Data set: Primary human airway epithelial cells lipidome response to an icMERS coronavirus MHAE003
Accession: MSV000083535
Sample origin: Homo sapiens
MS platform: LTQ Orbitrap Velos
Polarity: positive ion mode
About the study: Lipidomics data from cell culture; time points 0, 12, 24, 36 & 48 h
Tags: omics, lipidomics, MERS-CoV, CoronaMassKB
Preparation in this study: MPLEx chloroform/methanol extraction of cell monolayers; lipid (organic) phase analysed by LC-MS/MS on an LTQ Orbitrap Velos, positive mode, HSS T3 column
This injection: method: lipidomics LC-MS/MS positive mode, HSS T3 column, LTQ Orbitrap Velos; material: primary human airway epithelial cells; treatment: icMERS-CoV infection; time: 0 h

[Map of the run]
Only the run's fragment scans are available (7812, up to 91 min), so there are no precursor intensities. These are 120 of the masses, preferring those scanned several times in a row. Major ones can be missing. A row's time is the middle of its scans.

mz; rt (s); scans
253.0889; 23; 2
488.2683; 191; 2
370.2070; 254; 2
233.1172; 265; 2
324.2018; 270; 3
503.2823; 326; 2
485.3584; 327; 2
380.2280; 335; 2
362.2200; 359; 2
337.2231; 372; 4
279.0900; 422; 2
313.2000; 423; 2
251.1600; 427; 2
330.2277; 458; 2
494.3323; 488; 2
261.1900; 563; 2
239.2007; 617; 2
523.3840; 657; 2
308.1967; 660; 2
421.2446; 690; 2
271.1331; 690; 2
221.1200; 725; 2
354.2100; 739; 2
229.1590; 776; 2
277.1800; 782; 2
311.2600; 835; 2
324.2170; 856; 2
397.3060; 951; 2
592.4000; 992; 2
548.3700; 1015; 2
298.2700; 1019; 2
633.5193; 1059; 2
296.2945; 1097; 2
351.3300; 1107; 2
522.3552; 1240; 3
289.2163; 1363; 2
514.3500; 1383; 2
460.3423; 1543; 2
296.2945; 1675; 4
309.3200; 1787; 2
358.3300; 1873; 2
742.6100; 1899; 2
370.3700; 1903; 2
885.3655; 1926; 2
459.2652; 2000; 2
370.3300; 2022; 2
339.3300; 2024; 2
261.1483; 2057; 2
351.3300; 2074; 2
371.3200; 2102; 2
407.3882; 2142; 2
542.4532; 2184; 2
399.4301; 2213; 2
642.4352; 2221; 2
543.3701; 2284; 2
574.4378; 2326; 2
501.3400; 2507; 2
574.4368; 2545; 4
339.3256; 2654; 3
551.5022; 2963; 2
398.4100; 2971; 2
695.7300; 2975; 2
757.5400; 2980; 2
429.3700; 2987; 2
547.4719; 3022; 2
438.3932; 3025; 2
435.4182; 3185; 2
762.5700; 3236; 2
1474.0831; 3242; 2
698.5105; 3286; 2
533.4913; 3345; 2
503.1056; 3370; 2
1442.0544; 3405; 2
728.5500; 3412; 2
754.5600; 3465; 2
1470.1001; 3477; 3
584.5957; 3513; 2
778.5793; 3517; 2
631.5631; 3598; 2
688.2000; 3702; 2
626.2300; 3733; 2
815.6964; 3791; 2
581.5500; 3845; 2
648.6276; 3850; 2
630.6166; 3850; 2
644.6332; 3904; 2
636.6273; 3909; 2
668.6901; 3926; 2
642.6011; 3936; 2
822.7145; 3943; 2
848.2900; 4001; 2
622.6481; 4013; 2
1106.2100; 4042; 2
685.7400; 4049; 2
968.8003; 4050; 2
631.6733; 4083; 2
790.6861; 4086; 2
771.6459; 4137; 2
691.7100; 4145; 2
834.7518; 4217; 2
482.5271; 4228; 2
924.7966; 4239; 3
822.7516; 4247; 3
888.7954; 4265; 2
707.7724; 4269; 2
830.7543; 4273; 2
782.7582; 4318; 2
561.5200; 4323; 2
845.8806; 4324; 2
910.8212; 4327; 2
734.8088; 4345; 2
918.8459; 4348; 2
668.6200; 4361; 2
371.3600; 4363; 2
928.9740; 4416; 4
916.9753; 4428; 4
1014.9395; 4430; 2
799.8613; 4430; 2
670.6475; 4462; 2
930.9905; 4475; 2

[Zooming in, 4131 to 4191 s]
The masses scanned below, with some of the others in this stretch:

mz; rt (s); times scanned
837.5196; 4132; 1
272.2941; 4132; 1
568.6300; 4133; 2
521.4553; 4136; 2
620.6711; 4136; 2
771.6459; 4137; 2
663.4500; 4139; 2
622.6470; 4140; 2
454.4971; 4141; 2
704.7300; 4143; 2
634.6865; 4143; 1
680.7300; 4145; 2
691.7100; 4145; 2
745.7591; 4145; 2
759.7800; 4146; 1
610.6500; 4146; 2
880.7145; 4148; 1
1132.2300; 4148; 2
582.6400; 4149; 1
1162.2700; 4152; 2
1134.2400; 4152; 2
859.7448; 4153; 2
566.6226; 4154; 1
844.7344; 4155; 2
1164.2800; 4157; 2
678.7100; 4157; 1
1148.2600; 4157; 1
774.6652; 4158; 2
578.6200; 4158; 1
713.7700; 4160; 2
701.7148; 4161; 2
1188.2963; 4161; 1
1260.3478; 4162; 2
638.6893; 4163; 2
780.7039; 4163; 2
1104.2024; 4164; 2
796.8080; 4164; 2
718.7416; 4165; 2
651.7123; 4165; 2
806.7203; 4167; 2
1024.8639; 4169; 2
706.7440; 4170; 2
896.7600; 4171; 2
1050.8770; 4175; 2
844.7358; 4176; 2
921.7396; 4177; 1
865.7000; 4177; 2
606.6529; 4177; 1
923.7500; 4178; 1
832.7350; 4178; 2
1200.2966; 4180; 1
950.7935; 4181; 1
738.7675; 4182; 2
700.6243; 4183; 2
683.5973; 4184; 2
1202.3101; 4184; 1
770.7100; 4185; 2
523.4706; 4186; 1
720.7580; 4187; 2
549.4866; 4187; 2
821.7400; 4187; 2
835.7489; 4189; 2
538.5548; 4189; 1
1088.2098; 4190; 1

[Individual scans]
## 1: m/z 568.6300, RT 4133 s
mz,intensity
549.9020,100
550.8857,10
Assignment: Likely inorganic or metal-containing ion. (p = 0.80)

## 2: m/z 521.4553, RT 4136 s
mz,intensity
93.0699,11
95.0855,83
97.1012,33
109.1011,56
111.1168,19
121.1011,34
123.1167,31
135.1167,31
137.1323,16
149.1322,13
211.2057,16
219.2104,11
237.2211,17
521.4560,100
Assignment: The ion is C33H61O4+. (p = 1.00). Likely class: Glycerolipids.
Peak formulas, by exact mass:
93.0699 C7H9+
95.0855 C7H11+
97.1012 C7H13+
109.1011 C8H13+
111.1168 C8H15+
121.1011 C9H13+
123.1167 C9H15+
135.1167 C10H15+
137.1323 C10H17+
149.1322 C11H17+
211.2057 C14H27O+
219.2104 C16H27+
237.2211 C16H29O+
521.4560 C33H61O4+ (precursor)

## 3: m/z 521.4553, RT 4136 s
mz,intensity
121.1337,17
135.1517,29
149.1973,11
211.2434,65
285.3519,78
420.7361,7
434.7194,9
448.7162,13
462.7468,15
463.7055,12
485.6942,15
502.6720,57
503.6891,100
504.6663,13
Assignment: The ion is C33H61O4+. This scan alone may not settle the call.

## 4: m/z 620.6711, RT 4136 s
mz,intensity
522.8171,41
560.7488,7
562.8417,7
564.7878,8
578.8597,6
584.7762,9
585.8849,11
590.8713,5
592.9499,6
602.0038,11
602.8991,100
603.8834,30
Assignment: Tentative composition C42H86NO+. This scan alone may not settle the call.

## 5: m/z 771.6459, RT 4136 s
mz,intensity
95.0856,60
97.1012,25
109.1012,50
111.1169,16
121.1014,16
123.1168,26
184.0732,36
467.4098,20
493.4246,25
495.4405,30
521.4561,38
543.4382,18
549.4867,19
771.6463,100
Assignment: Fragments with one fitting formula: 123.1168 C9H15+, 121.1014 C9H13+, 111.1169 C8H15+, 109.1012 C8H13+, 97.1012 C7H13+, 95.0856 C7H11+. No formula scored well. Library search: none.

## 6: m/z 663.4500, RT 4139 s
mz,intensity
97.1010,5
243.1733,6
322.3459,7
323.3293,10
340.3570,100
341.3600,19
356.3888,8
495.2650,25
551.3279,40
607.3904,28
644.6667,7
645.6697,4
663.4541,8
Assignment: Tentative composition C42H64O4P+.

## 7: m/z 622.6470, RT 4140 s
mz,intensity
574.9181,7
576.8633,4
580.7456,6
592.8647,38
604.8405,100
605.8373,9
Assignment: Tentative composition C41H84NO2+. This scan alone may not settle the call.

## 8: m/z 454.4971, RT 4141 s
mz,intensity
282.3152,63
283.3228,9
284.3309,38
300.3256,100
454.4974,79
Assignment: Likely formula C30H64NO ([M]+, ion C30H64NO+). (p = 0.78).
Peak formulas, by exact mass:
282.3152 C19H40N+ (C11H24O lost)
284.3309 C19H42N+ (C11H22O lost)
300.3256 C19H42NO+ (C11H22 lost)
454.4974 C30H64NO+ (precursor)

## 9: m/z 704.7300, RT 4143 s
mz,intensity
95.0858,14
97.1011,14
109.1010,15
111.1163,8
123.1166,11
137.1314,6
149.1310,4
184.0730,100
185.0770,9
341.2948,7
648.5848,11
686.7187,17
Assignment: Neutral losses: H2O to 686.7187. Fragments with one fitting formula: 123.1166 C9H15+, 111.1163 C8H15+, 109.1010 C8H13+, 97.1011 C7H13+, 95.0858 C7H11+. No formula scored well. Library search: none.

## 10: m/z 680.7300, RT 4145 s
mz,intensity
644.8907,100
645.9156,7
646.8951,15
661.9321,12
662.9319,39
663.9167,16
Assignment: Likely inorganic or metal-containing ion. This scan alone may not settle the call. (p = 0.62)

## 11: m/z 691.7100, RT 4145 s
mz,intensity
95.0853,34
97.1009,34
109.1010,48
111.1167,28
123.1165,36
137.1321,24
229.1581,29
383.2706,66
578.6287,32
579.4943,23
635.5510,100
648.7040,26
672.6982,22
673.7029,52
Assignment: Neutral losses: H2O to 673.7029, HNCO to 648.7040. Fragments with one fitting formula: 137.1321 C10H17+, 123.1165 C9H15+, 111.1167 C8H15+, 109.1010 C8H13+, 97.1009 C7H13+, 95.0853 C7H11+. No formula scored well. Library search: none.

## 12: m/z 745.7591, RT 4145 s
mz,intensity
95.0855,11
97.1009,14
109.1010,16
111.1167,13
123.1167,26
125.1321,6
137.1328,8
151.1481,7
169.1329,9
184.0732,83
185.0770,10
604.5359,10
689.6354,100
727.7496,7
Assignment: Fragments with one fitting formula: 151.1481 C11H19+, 137.1328 C10H17+, 125.1321 C9H17+, 123.1167 C9H15+, 111.1167 C8H15+, 109.1010 C8H13+, 97.1009 C7H13+, 95.0855 C7H11+. No formula scored well. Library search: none.

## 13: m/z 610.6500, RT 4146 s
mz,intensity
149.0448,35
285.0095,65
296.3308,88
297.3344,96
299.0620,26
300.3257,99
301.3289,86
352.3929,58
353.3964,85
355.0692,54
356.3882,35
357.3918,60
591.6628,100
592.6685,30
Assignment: No formula scored well. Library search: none.

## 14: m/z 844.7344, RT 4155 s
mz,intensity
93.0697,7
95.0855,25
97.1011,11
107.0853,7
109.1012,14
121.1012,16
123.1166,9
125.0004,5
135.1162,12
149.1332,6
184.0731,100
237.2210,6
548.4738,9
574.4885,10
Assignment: Fragments with one fitting formula: 149.1332 C11H17+, 135.1162 C10H15+, 123.1166 C9H15+, 121.1012 C9H13+, 109.1012 C8H13+, 107.0853 C8H11+, 97.1011 C7H13+, 95.0855 C7H11+, 93.0697 C7H9+. No formula scored well. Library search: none.

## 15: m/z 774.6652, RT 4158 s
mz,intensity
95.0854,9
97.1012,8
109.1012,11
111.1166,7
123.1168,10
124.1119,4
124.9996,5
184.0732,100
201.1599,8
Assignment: Fragments with one fitting formula: 123.1168 C9H15+, 111.1166 C8H15+, 109.1012 C8H13+, 97.1012 C7H13+, 95.0854 C7H11+. No formula scored well. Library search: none.

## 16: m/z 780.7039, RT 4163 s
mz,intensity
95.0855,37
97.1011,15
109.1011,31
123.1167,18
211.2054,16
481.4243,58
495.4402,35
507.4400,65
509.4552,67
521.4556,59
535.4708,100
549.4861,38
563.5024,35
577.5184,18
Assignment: [M+NH4]+ of TG 45:1, C48H90O6 (rule-based lipid annotation). Sum composition; the individual chains are not resolved.
Peak formulas, by exact mass:
95.0855 C7H11+
97.1011 C7H13+
109.1011 C8H13+
123.1167 C9H15+
211.2054 C14H27O+
481.4243 C30H57O4+
495.4402 C31H59O4+
507.4400 C32H59O4+
509.4552 C32H61O4+
521.4556 C33H61O4+
535.4708 C34H63O4+
549.4861 C35H65O4+
563.5024 C36H67O4+
577.5184 C37H69O4+

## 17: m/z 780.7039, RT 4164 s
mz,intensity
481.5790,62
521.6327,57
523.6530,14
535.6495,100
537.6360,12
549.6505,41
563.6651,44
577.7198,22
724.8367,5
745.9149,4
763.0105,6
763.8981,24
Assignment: The ion is C48H94NO6+. This scan alone may not settle the call.

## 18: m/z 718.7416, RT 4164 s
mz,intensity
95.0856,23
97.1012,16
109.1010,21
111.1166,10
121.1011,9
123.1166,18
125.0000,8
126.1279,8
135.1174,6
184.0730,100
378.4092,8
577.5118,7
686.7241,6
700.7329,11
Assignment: Neutral losses: H2O to 700.7329. Fragments with one fitting formula: 135.1174 C10H15+, 126.1279 C8H16N+, 123.1166 C9H15+, 121.1011 C9H13+, 111.1166 C8H15+, 109.1010 C8H13+, 97.1012 C7H13+, 95.0856 C7H11+. No formula scored well. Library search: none.

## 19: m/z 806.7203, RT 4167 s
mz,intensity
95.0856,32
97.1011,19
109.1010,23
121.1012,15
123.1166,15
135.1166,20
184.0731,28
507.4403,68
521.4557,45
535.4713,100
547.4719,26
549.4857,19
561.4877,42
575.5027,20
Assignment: [M+NH4]+ of TG 47:2, C50H92O6 (rule-based lipid annotation).
Peak formulas, by exact mass:
95.0856 C7H11+
97.1011 C7H13+
109.1010 C8H13+
121.1012 C9H13+
123.1166 C9H15+
135.1166 C10H15+
507.4403 C32H59O4+
521.4557 C33H61O4+
535.4713 C34H63O4+
547.4719 C35H63O4+
549.4857 C35H65O4+
561.4877 C36H65O4+
575.5027 C37H67O4+

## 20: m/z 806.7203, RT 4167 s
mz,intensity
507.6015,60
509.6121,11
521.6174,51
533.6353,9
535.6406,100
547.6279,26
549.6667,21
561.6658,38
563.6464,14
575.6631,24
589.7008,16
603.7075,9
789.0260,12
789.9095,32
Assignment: The ion is C50H96NO6+. This scan alone may not settle the call.

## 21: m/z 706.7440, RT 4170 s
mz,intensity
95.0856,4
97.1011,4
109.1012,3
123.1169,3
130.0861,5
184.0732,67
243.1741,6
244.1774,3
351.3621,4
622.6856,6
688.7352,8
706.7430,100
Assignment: Neutral losses: H2O to 688.7352. Fragments with one fitting formula: 97.1011 C7H13+, 95.0856 C7H11+. No formula scored well. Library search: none.

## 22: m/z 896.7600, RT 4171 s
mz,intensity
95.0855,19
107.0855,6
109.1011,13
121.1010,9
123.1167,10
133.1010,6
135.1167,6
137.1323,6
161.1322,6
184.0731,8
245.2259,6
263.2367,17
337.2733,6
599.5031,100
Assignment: Tentative composition C57H102NO6+.
Peak formulas, by exact mass:
95.0855 C7H11+
107.0855 C8H11+
109.1011 C8H13+
121.1010 C9H13+
123.1167 C9H15+
133.1010 C10H13+
135.1167 C10H15+
137.1323 C10H17+
161.1322 C12H17+
245.2259 C18H29+
263.2367 C18H31O+
337.2733 C21H37O3+
599.5031 C39H67O4+

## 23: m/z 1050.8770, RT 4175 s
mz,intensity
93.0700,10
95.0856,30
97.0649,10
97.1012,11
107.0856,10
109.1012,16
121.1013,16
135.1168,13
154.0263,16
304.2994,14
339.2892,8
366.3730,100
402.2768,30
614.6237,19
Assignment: Fragments with one fitting formula: 135.1168 C10H15+, 121.1013 C9H13+, 109.1012 C8H13+, 107.0856 C8H11+, 97.1012 C7H13+, 95.0856 C7H11+, 93.0700 C7H9+. No formula scored well. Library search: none.

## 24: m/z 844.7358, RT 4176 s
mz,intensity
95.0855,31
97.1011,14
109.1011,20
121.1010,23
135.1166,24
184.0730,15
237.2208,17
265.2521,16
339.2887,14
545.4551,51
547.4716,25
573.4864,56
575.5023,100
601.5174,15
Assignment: [M+NH4]+ of TG 50:4, C53H94O6 (rule-based lipid annotation).
Peak formulas, by exact mass:
95.0855 C7H11+
97.1011 C7H13+
109.1011 C8H13+
121.1010 C9H13+
135.1166 C10H15+
237.2208 C16H29O+
265.2521 C18H33O+
339.2887 C21H39O3+
545.4551 C35H61O4+
547.4716 C35H63O4+
573.4864 C37H65O4+
575.5023 C37H67O4+
601.5174 C39H69O4+

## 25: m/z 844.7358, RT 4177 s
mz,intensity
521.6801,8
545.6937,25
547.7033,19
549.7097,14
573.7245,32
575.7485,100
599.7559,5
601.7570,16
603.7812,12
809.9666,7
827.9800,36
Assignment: Tentative composition C53H98NO6+.

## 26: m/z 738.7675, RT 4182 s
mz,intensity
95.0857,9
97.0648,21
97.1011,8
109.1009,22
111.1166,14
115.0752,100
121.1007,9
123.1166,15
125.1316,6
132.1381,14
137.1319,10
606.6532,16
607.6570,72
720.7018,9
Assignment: Fragments with one fitting formula: 137.1319 C10H17+, 132.1381 C7H18NO+, 125.1316 C9H17+, 123.1166 C9H15+, 121.1007 C9H13+, 111.1166 C8H15+, 109.1009 C8H13+, 97.1011 C7H13+, 95.0857 C7H11+. No formula scored well. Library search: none.

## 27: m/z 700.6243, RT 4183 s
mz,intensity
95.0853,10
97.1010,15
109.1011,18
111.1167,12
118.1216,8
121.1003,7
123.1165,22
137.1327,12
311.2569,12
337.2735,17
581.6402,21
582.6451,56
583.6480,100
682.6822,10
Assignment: Fragments with one fitting formula: 137.1327 C10H17+, 123.1165 C9H15+, 118.1216 C6H16NO+, 111.1167 C8H15+, 109.1011 C8H13+, 97.1010 C7H13+, 95.0853 C7H11+. No formula scored well. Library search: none.

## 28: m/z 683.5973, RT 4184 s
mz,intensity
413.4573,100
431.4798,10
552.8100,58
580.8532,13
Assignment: Tentative composition C42H83O4S+. This scan alone may not settle the call.

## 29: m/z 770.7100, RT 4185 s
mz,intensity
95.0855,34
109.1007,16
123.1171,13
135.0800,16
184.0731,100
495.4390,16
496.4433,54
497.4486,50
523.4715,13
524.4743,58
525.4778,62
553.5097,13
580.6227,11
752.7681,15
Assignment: Fragments with one fitting formula: 123.1171 C9H15+, 109.1007 C8H13+, 95.0855 C7H11+. No formula scored well. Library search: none.

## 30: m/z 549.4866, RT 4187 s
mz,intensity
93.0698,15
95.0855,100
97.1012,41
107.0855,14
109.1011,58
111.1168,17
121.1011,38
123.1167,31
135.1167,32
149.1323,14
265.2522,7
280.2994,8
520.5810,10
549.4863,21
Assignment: Likely formula C35H66O5 ([M+H-H2O]+, ion C35H65O4+). (p = 0.90). Likely class: Glycerolipids.
Peak formulas, by exact mass:
93.0698 C7H9+
95.0855 C7H11+
97.1012 C7H13+
107.0855 C8H11+
109.1011 C8H13+
111.1168 C8H15+
121.1011 C9H13+
123.1167 C9H15+
135.1167 C10H15+
149.1323 C11H17+
265.2522 C18H33O+
549.4863 C35H65O4+ (precursor)

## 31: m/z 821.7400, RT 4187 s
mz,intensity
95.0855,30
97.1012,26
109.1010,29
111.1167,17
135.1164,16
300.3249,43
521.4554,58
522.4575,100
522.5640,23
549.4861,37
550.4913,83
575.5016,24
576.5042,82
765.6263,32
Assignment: Fragments with one fitting formula: 135.1164 C10H15+, 111.1167 C8H15+, 109.1010 C8H13+, 97.1012 C7H13+, 95.0855 C7H11+. No formula scored well. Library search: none.

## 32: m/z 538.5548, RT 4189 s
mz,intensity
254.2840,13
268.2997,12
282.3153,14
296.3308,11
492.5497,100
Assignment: Likely formula C35H71NO2 ([M+H]+, ion C35H72NO2+). (p = 0.99). Likely class: Carboxylic acids and derivatives.
Peak formulas, by exact mass:
254.2840 C17H36N+
268.2997 C18H38N+
282.3153 C19H40N+
296.3308 C20H42N+
492.5497 C34H70N+ (CH2O2 lost)
Chance of each structure for C35H71NO2 [M+H]+:
CCCCCCCCCCCCCCCCCC(NCCCCCCCCCCCCCCCC)C(=O)O (in silico): 5%
CCCCCCCCCCCCCCCCCCNC(CCCCCCCCCCCCCCC)C(=O)O (in silico): 4%
CCCCCCCCCCCCCCCCCCC(NCCCCCCCCCCCCCCC)C(=O)O (in silico): 3%
none of these: 88%

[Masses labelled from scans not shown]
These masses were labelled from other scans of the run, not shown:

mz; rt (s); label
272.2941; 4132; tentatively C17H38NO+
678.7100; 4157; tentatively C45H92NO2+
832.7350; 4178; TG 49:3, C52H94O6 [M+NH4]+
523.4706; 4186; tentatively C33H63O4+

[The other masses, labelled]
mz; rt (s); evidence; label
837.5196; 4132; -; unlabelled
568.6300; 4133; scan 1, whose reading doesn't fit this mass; unlabelled
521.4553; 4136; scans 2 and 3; C33H61O4+
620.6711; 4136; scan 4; tentatively C42H86NO+
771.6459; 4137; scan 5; unlabelled
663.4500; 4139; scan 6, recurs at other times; tentatively C42H64O4P+ (perhaps background, or a peak's tail)
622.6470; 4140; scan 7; tentatively C41H84NO2+
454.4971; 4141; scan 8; probably C30H64NO [M]+
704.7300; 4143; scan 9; unlabelled
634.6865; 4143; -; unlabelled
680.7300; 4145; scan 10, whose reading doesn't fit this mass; unlabelled
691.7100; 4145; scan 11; unlabelled
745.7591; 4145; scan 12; unlabelled
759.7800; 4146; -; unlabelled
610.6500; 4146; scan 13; unlabelled
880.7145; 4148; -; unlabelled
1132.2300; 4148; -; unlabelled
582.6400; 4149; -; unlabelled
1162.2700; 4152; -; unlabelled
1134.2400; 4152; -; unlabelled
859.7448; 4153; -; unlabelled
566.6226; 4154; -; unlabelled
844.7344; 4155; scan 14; unlabelled
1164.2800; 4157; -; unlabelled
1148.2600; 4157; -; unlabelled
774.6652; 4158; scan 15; unlabelled
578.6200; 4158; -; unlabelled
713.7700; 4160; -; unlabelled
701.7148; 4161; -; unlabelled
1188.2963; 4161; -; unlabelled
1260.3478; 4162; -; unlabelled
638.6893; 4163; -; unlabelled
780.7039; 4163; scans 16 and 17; TG 45:1, C48H90O6 [M+NH4]+
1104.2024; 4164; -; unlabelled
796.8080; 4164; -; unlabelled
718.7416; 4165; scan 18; unlabelled
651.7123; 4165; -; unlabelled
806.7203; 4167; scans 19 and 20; TG 47:2, C50H92O6 [M+NH4]+
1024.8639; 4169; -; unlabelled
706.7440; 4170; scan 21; unlabelled
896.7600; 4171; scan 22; tentatively C57H102NO6+
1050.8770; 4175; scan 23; unlabelled
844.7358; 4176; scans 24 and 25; TG 50:4, C53H94O6 [M+NH4]+
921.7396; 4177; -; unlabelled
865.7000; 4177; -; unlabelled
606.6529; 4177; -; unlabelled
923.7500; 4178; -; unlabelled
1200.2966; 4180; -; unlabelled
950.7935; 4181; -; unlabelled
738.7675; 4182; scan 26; unlabelled
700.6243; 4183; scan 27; unlabelled
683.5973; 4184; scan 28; tentatively C42H83O4S+
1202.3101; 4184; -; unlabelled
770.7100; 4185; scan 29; unlabelled
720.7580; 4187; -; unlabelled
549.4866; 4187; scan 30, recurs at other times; probably C35H66O5 [M+H-H2O]+ (perhaps background, or a peak's tail)
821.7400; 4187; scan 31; unlabelled
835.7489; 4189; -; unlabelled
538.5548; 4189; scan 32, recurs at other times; probably C35H71NO2 [M+H]+ (perhaps background, or a peak's tail)
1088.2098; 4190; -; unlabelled